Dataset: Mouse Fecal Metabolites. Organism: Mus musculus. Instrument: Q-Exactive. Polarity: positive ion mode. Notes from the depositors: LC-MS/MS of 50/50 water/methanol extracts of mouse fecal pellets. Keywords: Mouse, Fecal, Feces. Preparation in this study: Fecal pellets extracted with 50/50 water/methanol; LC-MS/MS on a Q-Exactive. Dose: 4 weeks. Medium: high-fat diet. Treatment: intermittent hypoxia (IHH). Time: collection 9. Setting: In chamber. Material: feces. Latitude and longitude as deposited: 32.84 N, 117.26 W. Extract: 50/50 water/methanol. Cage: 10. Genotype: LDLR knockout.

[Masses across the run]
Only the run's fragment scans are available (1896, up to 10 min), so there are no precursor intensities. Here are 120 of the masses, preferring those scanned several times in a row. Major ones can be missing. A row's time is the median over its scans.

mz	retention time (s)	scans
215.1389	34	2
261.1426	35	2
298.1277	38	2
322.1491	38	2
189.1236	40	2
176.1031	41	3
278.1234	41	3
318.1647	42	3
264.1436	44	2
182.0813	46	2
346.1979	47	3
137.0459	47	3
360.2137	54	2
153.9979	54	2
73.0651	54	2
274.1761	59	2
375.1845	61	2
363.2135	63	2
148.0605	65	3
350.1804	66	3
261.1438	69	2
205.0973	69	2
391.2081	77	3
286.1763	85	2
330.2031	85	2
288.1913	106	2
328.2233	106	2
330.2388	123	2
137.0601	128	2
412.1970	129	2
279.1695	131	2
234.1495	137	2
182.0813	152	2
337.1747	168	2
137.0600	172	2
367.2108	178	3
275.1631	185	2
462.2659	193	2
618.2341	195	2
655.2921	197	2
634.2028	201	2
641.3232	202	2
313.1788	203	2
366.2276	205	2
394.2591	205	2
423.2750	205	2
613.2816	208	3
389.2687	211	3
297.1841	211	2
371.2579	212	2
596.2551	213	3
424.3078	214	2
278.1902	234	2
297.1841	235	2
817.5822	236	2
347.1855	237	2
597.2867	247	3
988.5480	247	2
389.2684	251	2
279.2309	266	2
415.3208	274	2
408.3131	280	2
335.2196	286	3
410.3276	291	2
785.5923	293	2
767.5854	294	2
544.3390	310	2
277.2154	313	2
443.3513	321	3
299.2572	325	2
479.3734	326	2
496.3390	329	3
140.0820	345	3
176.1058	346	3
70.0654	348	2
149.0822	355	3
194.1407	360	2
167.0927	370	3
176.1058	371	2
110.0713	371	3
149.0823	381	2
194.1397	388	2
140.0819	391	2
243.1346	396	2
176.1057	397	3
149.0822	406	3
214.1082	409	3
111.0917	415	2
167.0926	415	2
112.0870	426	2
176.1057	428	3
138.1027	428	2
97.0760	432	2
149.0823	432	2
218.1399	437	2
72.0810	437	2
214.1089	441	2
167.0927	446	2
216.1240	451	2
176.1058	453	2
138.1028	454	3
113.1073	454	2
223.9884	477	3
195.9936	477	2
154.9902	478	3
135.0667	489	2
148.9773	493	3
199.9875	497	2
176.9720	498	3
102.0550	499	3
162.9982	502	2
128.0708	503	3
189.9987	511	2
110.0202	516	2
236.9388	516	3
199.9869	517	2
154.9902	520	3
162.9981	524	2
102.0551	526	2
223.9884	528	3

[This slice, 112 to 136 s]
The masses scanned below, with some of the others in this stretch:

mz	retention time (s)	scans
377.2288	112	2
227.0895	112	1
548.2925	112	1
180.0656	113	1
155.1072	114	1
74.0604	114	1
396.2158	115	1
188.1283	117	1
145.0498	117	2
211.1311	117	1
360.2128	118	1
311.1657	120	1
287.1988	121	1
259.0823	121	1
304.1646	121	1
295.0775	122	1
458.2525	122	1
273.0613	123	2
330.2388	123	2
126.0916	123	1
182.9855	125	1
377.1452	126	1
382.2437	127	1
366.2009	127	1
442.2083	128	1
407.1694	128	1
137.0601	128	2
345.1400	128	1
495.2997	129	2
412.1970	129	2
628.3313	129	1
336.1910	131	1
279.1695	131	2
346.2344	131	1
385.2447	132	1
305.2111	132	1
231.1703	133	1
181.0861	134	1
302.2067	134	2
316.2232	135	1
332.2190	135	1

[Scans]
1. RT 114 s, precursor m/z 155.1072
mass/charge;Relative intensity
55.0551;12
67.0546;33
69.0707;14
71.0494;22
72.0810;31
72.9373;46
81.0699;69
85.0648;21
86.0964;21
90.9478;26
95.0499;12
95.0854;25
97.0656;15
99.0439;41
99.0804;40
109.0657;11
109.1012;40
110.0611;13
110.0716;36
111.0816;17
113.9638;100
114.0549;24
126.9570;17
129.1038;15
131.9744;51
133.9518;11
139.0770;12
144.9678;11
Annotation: Mass differences fit CH2O2 to 109.1012, C2H6O to 109.0657, C4H8 to 99.0439, C2H4O2 to 95.0854. By mass alone: 110.0611 C6H8NO+, 109.1012 C8H13+, 109.0657 C7H9O+, 97.0656 C6H9O+, 95.0854 C7H11+, 95.0499 C6H7O+, 86.0964 C5H12N+, 81.0699 C6H9+, 69.0707 C5H9+, 67.0546 C5H7+, 55.0551 C4H7+. Often a marker: 86.0964 (leucine or isoleucine immonium); isomers are possible. Formula: undetermined. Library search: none.

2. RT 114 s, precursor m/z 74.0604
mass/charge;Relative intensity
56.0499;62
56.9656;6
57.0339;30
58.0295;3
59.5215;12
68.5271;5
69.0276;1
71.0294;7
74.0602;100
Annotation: C3H8NO+; most likely C3H7NO as [M+H]+. No structure assigned.
Peaks: 74.0602 = C3H8NO+ (precursor); 58.0295 = C2H4NO+; 57.0339 = C3H5O+; 56.0499 = C3H6N+
Chance of each structure for C3H7NO [M+H]+: 0.27 Aminoacetone, CC(=O)CN; 0.04 Propanamide, CCC(N)=O; 0.03 3-Aminopropanal, NCCC=O; 0.66 something else

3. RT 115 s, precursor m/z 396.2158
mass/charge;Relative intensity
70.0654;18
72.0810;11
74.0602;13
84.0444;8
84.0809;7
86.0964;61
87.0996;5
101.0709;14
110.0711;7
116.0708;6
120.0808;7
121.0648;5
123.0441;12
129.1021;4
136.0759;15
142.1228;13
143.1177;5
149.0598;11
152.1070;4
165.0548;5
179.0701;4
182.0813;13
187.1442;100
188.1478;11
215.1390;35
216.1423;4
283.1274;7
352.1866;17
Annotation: C19H30N3O6+; most likely C19H29N3O6 as [M+H]+. No structure assigned. Class: Polypeptides.
Peaks: 352.1866 = C17H26N3O5+; 283.1274 = C13H19N2O5+; 215.1390 = C10H19N2O3+; 187.1442 = C9H19N2O2+; 182.0813 = C9H12NO3+; 179.0701 = C10H11O3+; 165.0548 = C9H9O3+; 149.0598 = C9H9O2+; 143.1177 = C7H15N2O+; 142.1228 = C8H16NO+; 136.0759 = C8H10NO+; 129.1021 = C6H13N2O+; 123.0441 = C7H7O2+; 121.0648 = C8H9O+; 120.0808 = C8H10N+; 116.0708 = C5H10NO2+; 110.0711 = C5H8N3+; 101.0709 = C4H9N2O+; 86.0964 = C5H12N+; 84.0809 = C5H10N+; 84.0444 = C4H6NO+; 74.0602 = C3H8NO+; 72.0810 = C4H10N+; 70.0654 = C4H8N+
Chance of each structure for C19H29N3O6 [M+H]+: 0.05 Leu-Thr-Tyr, CC(C)CC(N)C(=O)NC(C(=O)NC(Cc1ccc(O)cc1)C(=O)O)C(C)O; 0.03 Thr-Ile-Tyr, CCC(C)C(NC(=O)C(N)C(C)O)C(=O)NC(Cc1ccc(O)cc1)C(=O)O; 0.03 Ile-Thr-Tyr, CCC(C)C(N)C(=O)NC(C(=O)NC(Cc1ccc(O)cc1)C(=O)O)C(C)O; 0.89 something else

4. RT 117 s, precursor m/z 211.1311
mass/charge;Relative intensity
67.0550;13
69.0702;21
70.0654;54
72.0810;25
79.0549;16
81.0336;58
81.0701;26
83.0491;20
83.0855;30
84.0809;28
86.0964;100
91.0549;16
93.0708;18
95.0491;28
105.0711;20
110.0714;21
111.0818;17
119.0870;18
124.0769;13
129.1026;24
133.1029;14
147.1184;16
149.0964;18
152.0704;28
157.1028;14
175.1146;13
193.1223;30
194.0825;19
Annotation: By mass alone: 86.0964 C5H12N+, 83.0855 C6H11+, 72.0810 C4H10N+, 69.0702 C5H9+. Often a marker: 86.0964 (leucine or isoleucine immonium); isomers are possible. Formula: undetermined. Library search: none.

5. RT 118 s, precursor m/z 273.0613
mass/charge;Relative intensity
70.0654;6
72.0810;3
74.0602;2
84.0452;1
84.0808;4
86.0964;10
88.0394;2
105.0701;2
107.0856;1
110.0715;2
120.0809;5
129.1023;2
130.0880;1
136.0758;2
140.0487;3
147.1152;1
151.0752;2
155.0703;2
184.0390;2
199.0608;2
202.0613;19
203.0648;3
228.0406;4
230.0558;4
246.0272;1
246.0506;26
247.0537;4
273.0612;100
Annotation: Likely metal adduct ion.

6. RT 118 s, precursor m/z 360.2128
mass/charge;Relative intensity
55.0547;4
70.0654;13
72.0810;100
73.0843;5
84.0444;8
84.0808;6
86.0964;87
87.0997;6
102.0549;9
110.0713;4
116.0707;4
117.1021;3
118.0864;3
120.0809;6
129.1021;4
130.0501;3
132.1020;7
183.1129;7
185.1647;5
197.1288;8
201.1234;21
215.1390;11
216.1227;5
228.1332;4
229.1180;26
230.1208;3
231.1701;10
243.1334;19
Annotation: C16H30N3O6+; most likely C16H29N3O6 as [M+H]+. No structure assigned.
Peaks: 243.1334 = C11H19N2O4+; 231.1701 = C11H23N2O3+; 229.1180 = C10H17N2O4+; 228.1332 = C10H18N3O3+; 216.1227 = C10H18NO4+; 215.1390 = C10H19N2O3+; 201.1234 = C9H17N2O3+; 197.1288 = C10H17N2O2+; 185.1647 = C10H21N2O+; 183.1129 = C9H15N2O2+; 132.1020 = C6H14NO2+; 129.1021 = C6H13N2O+; 120.0809 = C8H10N+; 116.0707 = C5H10NO2+; 110.0713 = C5H8N3+; 102.0549 = C4H8NO2+; 86.0964 = C5H12N+; 84.0808 = C5H10N+; 84.0444 = C4H6NO+; 72.0810 = C4H10N+; 70.0654 = C4H8N+
Chance of each structure for C16H29N3O6 [M+H]+: 0.07 Val-Glu-Ile, CCC(C)C(NC(=O)C(CCC(=O)O)NC(=O)C(N)C(C)C)C(=O)O; 0.03 Glu-Val-Ile, CCC(C)C(NC(=O)C(NC(=O)C(N)CCC(=O)O)C(C)C)C(=O)O; 0.90 something else

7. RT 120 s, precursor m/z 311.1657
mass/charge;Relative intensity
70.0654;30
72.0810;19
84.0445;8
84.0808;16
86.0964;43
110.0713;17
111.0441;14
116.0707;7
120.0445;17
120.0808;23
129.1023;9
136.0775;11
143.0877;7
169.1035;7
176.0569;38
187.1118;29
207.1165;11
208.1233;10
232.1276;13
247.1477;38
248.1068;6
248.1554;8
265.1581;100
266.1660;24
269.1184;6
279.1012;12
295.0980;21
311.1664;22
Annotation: By mass alone: 116.0707 C5H10NO2+, 86.0964 C5H12N+, 84.0808 C5H10N+, 84.0445 C4H6NO+, 72.0810 C4H10N+, 70.0654 C4H8N+. Often a marker: 86.0964 (leucine or isoleucine immonium), 84.0808 (lysine or pipecolate immonium), 70.0654 (proline immonium); isomers are possible. Formula: undetermined. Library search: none.

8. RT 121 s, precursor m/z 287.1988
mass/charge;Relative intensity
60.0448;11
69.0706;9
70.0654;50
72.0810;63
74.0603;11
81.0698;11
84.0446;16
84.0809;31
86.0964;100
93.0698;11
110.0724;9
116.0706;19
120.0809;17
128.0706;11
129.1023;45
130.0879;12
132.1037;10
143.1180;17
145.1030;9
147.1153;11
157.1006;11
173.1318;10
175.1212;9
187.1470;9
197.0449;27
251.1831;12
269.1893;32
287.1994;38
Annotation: Mass differences fit H2O to 269.1893. By mass alone: 157.1006 C12H13+, 93.0698 C7H9+, 86.0964 C5H12N+, 84.0809 C5H10N+, 84.0446 C4H6NO+, 81.0698 C6H9+, 74.0603 C3H8NO+, 72.0810 C4H10N+, 70.0654 C4H8N+, 69.0706 C5H9+, 60.0448 C2H6NO+. Often a marker: 86.0964 (leucine or isoleucine immonium), 84.0809 (lysine or pipecolate immonium), 84.0446 (glutamate or glutamine fragment); isomers are possible. Formula: undetermined. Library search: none.

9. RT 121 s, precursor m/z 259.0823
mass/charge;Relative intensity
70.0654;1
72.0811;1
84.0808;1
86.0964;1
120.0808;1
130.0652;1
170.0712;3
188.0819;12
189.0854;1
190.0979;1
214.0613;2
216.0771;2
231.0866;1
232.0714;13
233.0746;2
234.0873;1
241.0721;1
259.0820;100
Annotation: C12H11N4O3+; most likely C12H10N4O3 as [M+H]+. No structure assigned. Class: Pteridines and derivatives.
Peaks: 259.0820 = C12H11N4O3+ (precursor); 241.0721 = C12H9N4O2+; 232.0714 = C11H10N3O3+; 231.0866 = C11H11N4O2+; 216.0771 = C11H10N3O2+; 214.0613 = C11H8N3O2+; 188.0819 = C10H10N3O+; 170.0712 = C10H8N3+; 130.0652 = C9H8N+
Chance of each structure for C12H10N4O3 [M+H]+: 0.17 11-hydroxylumichrome, Cc1cc2nc3[nH]c(=O)[nH]c(=O)c3nc2cc1CO; 0.04 8-methoxy-7-methyl-1H-benzo[g]pteridine-2,4-dione, COc1cc2nc3[nH]c(=O)[nH]c(=O)c3nc2cc1C; 0.03 8-(hydroxymethyl)-7-methyl-1H-benzo[g]pteridine-2,4-dione, Cc1cc2nc3c(=O)[nH]c(=O)nc-3[nH]c2cc1CO (in silico); 0.76 something else

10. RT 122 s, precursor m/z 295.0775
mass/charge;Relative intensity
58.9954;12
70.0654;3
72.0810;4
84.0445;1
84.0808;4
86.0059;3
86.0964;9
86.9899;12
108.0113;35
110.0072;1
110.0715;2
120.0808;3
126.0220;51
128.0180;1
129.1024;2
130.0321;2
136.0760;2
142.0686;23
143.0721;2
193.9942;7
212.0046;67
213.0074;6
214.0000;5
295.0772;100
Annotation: C10H19N2O4S2+; most likely C10H18N2O4S2 as [M+H]+. No structure assigned. Class: Carboxylic acids and derivatives.
Peaks: 295.0772 = C10H19N2O4S2+ (precursor); 214.0000 = C8H8NO2S2+; 212.0046 = C5H10NO4S2+; 193.9942 = C5H8NO3S2+; 142.0686 = C7H12NS+; 126.0220 = C2H8NO3S+; 120.0808 = C8H10N+; 108.0113 = C2H6NO2S+; 86.9899 = C3H3OS+; 86.0964 = C5H12N+; 86.0059 = C3H4NS+; 84.0808 = C5H10N+; 72.0810 = C4H10N+; 70.0654 = C4H8N+; 58.9954 = C2H3S+
Chance of each structure for C10H18N2O4S2 [M+H]+: 0.48 CCC(C)C1=NC(C(=O)NCCS(=O)(=O)O)CS1; 0.52 something else

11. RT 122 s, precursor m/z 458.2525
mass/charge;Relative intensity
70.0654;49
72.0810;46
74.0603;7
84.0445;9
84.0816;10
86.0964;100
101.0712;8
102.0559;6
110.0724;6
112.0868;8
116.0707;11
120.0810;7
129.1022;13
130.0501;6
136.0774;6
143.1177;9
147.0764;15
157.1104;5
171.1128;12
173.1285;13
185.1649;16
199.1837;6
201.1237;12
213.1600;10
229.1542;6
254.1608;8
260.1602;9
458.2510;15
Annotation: By mass alone: 130.0501 C5H8NO3+, 120.0810 C8H10N+, 116.0707 C5H10NO2+, 102.0559 C4H8NO2+, 101.0712 C4H9N2O+, 86.0964 C5H12N+, 84.0816 C5H10N+, 84.0445 C4H6NO+, 74.0603 C3H8NO+, 72.0810 C4H10N+, 70.0654 C4H8N+. Often a marker: 86.0964 (leucine or isoleucine immonium), 70.0654 (proline immonium); isomers are possible. Formula: undetermined. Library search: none.

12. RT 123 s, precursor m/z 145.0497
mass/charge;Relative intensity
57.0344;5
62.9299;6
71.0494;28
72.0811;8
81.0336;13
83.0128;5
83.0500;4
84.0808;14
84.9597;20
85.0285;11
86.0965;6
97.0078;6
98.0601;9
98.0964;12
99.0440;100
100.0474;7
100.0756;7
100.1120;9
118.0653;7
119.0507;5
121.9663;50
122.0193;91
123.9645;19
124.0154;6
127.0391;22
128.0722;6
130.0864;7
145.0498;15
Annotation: Mass differences fit H2O to 127.0391, CH2O2 to 99.0440, CH2O2 + H2O to 81.0336, C2H2O3 to 71.0494. By mass alone: 85.0285 C4H5O2+. Formula: undetermined. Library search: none.

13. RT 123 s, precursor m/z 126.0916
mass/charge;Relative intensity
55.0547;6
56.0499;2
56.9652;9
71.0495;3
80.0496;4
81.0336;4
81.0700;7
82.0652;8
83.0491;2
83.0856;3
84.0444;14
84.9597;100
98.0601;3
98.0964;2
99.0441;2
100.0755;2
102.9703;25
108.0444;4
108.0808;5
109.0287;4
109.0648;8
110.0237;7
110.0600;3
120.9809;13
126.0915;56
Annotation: Ion formula C7H12NO+; adduct and structure open. Possibly formed in the source. Much of the strong signal is not assigned to this ion.

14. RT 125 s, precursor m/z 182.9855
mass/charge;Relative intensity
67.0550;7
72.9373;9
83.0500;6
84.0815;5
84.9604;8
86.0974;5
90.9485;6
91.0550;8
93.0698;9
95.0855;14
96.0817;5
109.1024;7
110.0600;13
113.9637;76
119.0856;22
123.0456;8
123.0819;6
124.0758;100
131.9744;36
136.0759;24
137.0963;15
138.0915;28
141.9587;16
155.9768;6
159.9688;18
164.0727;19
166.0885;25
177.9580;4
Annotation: Probably not a sample metabolite as such: iron adduct ion, FeC5H7N2O2+.

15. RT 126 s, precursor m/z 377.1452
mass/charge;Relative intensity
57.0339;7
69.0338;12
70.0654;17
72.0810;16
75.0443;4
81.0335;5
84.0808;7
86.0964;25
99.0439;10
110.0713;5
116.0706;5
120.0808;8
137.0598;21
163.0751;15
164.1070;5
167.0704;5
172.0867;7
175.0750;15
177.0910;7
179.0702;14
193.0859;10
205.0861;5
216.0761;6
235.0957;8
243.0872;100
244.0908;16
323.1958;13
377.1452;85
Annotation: Likely Riboflavin, Cc1cc2nc3c(=O)[nH]c(=O)nc-3n(CC(O)C(O)C(O)CO)c2cc1C (C17H20N4O6, [M+H]+). Class: Pteridines and derivatives.
Peaks: 377.1452 = C17H21N4O6+ (precursor); 235.0957 = C13H15O4+; 216.0761 = C11H10N3O2+; 205.0861 = C12H13O3+; 193.0859 = C11H13O3+; 179.0702 = C10H11O3+; 177.0910 = C11H13O2+; 175.0750 = C11H11O2+; 172.0867 = C10H10N3+; 167.0704 = C9H11O3+; 164.1070 = C10H14NO+; 163.0751 = C10H11O2+; 137.0598 = C8H9O2+; 120.0808 = C8H10N+; 116.0706 = C5H10NO2+; 110.0713 = C5H8N3+; 99.0439 = C5H7O2+; 86.0964 = C5H12N+; 84.0808 = C5H10N+; 81.0335 = C5H5O+; 75.0443 = C3H7O2+; 72.0810 = C4H10N+; 70.0654 = C4H8N+; 69.0338 = C4H5O+; 57.0339 = C3H5O+
Chance of each structure for C17H20N4O6 [M+H]+: 0.79 Riboflavin, Cc1cc2nc3c(=O)[nH]c(=O)nc-3n(CC(O)C(O)C(O)CO)c2cc1C; 0.04 Cc1cc2nc3[nH]c(=O)n(CC(O)C(O)C(O)CO)c(=O)c3nc2cc1C; 0.17 something else

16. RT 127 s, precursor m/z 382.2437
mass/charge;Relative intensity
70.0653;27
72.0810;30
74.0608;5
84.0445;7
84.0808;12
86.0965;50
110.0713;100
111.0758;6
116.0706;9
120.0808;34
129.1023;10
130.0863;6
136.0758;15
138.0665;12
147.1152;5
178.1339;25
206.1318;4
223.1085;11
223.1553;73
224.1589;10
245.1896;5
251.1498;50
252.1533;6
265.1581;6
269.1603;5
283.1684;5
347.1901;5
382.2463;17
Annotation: Tentatively CCC(C)C(NC(=O)C(Cc1cnc[nH]1)NC(=O)C(N)CC(C)C)C(=O)O or a related isomer (C18H31N5O4, [M+H]+). Class: Polypeptides.
Peaks: 382.2463 = C18H32N5O4+ (precursor); 269.1603 = C12H21N4O3+; 251.1498 = C12H19N4O2+; 223.1553 = C11H19N4O+; 223.1085 = C11H15N2O3+; 178.1339 = C10H16N3+; 138.0665 = C6H8N3O+; 136.0758 = C8H10NO+; 130.0863 = C6H12NO2+; 129.1023 = C6H13N2O+; 120.0808 = C8H10N+; 116.0706 = C5H10NO2+; 110.0713 = C5H8N3+; 86.0965 = C5H12N+; 84.0808 = C5H10N+; 84.0445 = C4H6NO+; 74.0608 = C3H8NO+; 72.0810 = C4H10N+; 70.0653 = C4H8N+

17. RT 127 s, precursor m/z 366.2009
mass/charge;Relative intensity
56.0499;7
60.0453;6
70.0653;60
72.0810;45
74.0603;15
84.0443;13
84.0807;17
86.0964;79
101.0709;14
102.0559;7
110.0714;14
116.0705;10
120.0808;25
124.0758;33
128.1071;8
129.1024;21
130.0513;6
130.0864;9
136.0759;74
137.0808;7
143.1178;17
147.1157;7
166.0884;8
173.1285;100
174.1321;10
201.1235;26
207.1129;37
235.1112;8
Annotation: Tentatively Thr-Val-Phe, CC(C)C(NC(=O)C(N)C(C)O)C(=O)NC(Cc1ccccc1)C(=O)O or a related isomer (C18H27N3O5, [M+H]+). Class: Polypeptides.
Peaks: 235.1112 = C17H15O+; 207.1129 = C11H15N2O2+; 201.1235 = C9H17N2O3+; 173.1285 = C8H17N2O2+; 143.1178 = C7H15N2O+; 136.0759 = C8H10NO+; 130.0864 = C6H12NO2+; 129.1024 = C6H13N2O+; 128.1071 = C7H14NO+; 124.0758 = C7H10NO+; 120.0808 = C8H10N+; 116.0705 = C5H10NO2+; 110.0714 = C5H8N3+; 102.0559 = C4H8NO2+; 101.0709 = C4H9N2O+; 86.0964 = C5H12N+; 84.0807 = C5H10N+; 84.0443 = C4H6NO+; 74.0603 = C3H8NO+; 72.0810 = C4H10N+; 70.0653 = C4H8N+; 60.0453 = C2H6NO+; 56.0499 = C3H6N+

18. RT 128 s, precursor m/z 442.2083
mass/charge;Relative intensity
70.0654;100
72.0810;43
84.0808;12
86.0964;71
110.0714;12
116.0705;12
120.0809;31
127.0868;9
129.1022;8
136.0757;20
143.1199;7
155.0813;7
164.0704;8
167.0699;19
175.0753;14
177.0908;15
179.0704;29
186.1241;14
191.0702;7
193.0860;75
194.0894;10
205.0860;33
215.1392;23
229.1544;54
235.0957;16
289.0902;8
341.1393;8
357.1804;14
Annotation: Best ion formula, uncertain: C18H36NO9S+. The call may need more than this one scan.
Peaks: 235.0957 = C13H15O4+; 205.0860 = C12H13O3+; 193.0860 = C11H13O3+; 191.0702 = C11H11O3+; 179.0704 = C10H11O3+; 177.0908 = C11H13O2+; 175.0753 = C11H11O2+; 167.0699 = C9H11O3+; 164.0704 = C9H10NO2+

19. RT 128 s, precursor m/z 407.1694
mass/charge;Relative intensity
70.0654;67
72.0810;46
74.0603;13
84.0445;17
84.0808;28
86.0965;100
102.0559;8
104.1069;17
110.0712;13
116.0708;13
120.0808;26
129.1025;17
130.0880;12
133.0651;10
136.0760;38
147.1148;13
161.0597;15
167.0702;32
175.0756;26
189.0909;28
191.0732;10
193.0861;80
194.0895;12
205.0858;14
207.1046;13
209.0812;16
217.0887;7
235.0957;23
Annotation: By mass alone: 120.0808 C8H10N+, 116.0708 C5H10NO2+, 104.1069 C5H14NO+, 102.0559 C4H8NO2+, 86.0965 C5H12N+, 84.0808 C5H10N+, 84.0445 C4H6NO+, 74.0603 C3H8NO+, 72.0810 C4H10N+, 70.0654 C4H8N+. Often a marker: 120.0808 (phenylalanine immonium), 104.1069 (choline), 86.0965 (leucine or isoleucine immonium); isomers are possible. Formula: undetermined. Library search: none.

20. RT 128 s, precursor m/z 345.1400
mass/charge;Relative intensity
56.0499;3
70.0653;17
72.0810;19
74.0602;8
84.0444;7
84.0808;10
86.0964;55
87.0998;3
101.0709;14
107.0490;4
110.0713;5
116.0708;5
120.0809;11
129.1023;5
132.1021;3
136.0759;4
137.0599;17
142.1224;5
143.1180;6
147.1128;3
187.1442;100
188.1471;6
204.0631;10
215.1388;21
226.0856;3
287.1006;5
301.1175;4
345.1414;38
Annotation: By mass alone: 120.0809 C8H10N+, 101.0709 C4H9N2O+, 86.0964 C5H12N+, 84.0808 C5H10N+, 84.0444 C4H6NO+, 74.0602 C3H8NO+, 72.0810 C4H10N+, 70.0653 C4H8N+. Often a marker: 86.0964 (leucine or isoleucine immonium), 70.0653 (proline immonium); isomers are possible. Formula candidates: C13H21N4O7+, score 0.10. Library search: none.

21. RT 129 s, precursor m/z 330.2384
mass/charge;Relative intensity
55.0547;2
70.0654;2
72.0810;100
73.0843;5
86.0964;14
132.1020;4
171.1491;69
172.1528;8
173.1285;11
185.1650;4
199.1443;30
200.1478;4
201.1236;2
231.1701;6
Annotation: C16H32N3O4+; most likely C16H31N3O4 as [M+H]+. No structure assigned.
Peaks: 231.1701 = C11H23N2O3+; 199.1443 = C10H19N2O2+; 173.1285 = C8H17N2O2+; 171.1491 = C9H19N2O+; 132.1020 = C6H14NO2+; 86.0964 = C5H12N+; 72.0810 = C4H10N+
Chance of each structure for C16H31N3O4 [M+H]+: 0.29 Val-Val-Leu, CC(C)CC(NC(=O)C(NC(=O)C(N)C(C)C)C(C)C)C(=O)O; 0.18 Val-Val-Ile, CCC(C)C(NC(=O)C(NC(=O)C(N)C(C)C)C(C)C)C(=O)O; 0.53 something else

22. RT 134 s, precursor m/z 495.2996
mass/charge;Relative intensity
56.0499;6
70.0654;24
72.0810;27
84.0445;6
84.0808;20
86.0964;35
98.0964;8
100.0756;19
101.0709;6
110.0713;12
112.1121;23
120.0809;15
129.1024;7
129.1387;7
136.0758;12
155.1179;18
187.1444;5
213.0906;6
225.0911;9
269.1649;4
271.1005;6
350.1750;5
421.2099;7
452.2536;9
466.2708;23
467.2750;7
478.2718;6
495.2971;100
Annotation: C28H39N4O4+; most likely C28H38N4O4 as [M+H]+. No structure assigned.
Peaks: 495.2971 = C28H39N4O4+ (precursor); 478.2718 = C28H36N3O4+; 466.2708 = C27H36N3O4+; 452.2536 = C26H34N3O4+; 421.2099 = C25H29N2O4+; 350.1750 = C22H24NO3+; 271.1005 = C19H13NO+•; 269.1649 = C17H21N2O+; 225.0911 = C15H13O2+; 213.0906 = C14H13O2+; 187.1444 = C9H19N2O2+; 155.1179 = C8H15N2O+; 136.0758 = C8H10NO+; 129.1387 = C7H17N2+; 129.1024 = C6H13N2O+; 120.0809 = C8H10N+; 112.1121 = C7H14N+; 110.0713 = C5H8N3+; 101.0709 = C4H9N2O+; 100.0756 = C5H10NO+; 98.0964 = C6H12N+; 86.0964 = C5H12N+; 84.0808 = C5H10N+; 84.0445 = C4H6NO+; 72.0810 = C4H10N+; 70.0654 = C4H8N+; 56.0499 = C3H6N+
Chance of each structure for C28H38N4O4 [M+H]+: 0.17 O=C1CC2NCCCNCCCCN(CCCN1)C(=O)CCc1ccc(O)c(c1)Oc1ccc2cc1 (in silico); 0.83 something else

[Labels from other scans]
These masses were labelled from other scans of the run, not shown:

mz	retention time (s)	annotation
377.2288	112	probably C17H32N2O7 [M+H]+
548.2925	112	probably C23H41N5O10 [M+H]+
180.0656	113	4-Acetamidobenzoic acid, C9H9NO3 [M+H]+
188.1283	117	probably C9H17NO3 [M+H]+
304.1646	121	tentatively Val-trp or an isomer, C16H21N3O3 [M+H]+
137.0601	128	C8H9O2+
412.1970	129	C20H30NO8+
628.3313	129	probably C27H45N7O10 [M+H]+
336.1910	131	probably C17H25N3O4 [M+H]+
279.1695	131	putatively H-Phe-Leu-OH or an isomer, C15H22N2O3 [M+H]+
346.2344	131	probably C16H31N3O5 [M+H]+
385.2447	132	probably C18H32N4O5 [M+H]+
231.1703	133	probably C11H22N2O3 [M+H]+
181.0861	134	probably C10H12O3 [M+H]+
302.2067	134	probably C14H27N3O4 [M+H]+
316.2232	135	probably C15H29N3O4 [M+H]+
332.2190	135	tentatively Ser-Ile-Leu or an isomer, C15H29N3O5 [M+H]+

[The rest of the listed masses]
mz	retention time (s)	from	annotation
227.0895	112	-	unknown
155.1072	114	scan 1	unknown
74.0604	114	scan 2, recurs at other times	probably C3H7NO [M+H]+ (perhaps background, or a peak's tail)
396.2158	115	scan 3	probably C19H29N3O6 [M+H]+
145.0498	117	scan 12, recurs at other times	unknown (perhaps background, or a peak's tail)
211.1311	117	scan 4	unknown
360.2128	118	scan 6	probably C16H29N3O6 [M+H]+
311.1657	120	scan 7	unknown
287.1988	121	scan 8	unknown
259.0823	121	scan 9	probably C12H10N4O3 [M+H]+
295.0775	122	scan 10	probably C10H18N2O4S2 [M+H]+
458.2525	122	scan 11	unknown
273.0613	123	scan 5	probably a metal adduct ion
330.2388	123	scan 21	probably C16H31N3O4 [M+H]+
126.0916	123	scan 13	probably C7H12NO+ (the spectrum may be mixed)
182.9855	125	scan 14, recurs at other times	probably an iron adduct ion (perhaps background, or a peak's tail)
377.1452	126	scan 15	likely Riboflavin, C17H20N4O6 [M+H]+
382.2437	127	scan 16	tentatively CCC(C)C(NC(=O)C(Cc1cnc[nH]1)NC(=O)C(N)CC(C)C)C(=O)O or an isomer, C18H31N5O4 [M+H]+
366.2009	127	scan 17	tentatively Thr-Val-Phe or an isomer, C18H27N3O5 [M+H]+
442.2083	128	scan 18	tentatively C18H36NO9S+
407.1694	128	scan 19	unknown
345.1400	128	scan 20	unknown
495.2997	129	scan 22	probably C28H38N4O4 [M+H]+
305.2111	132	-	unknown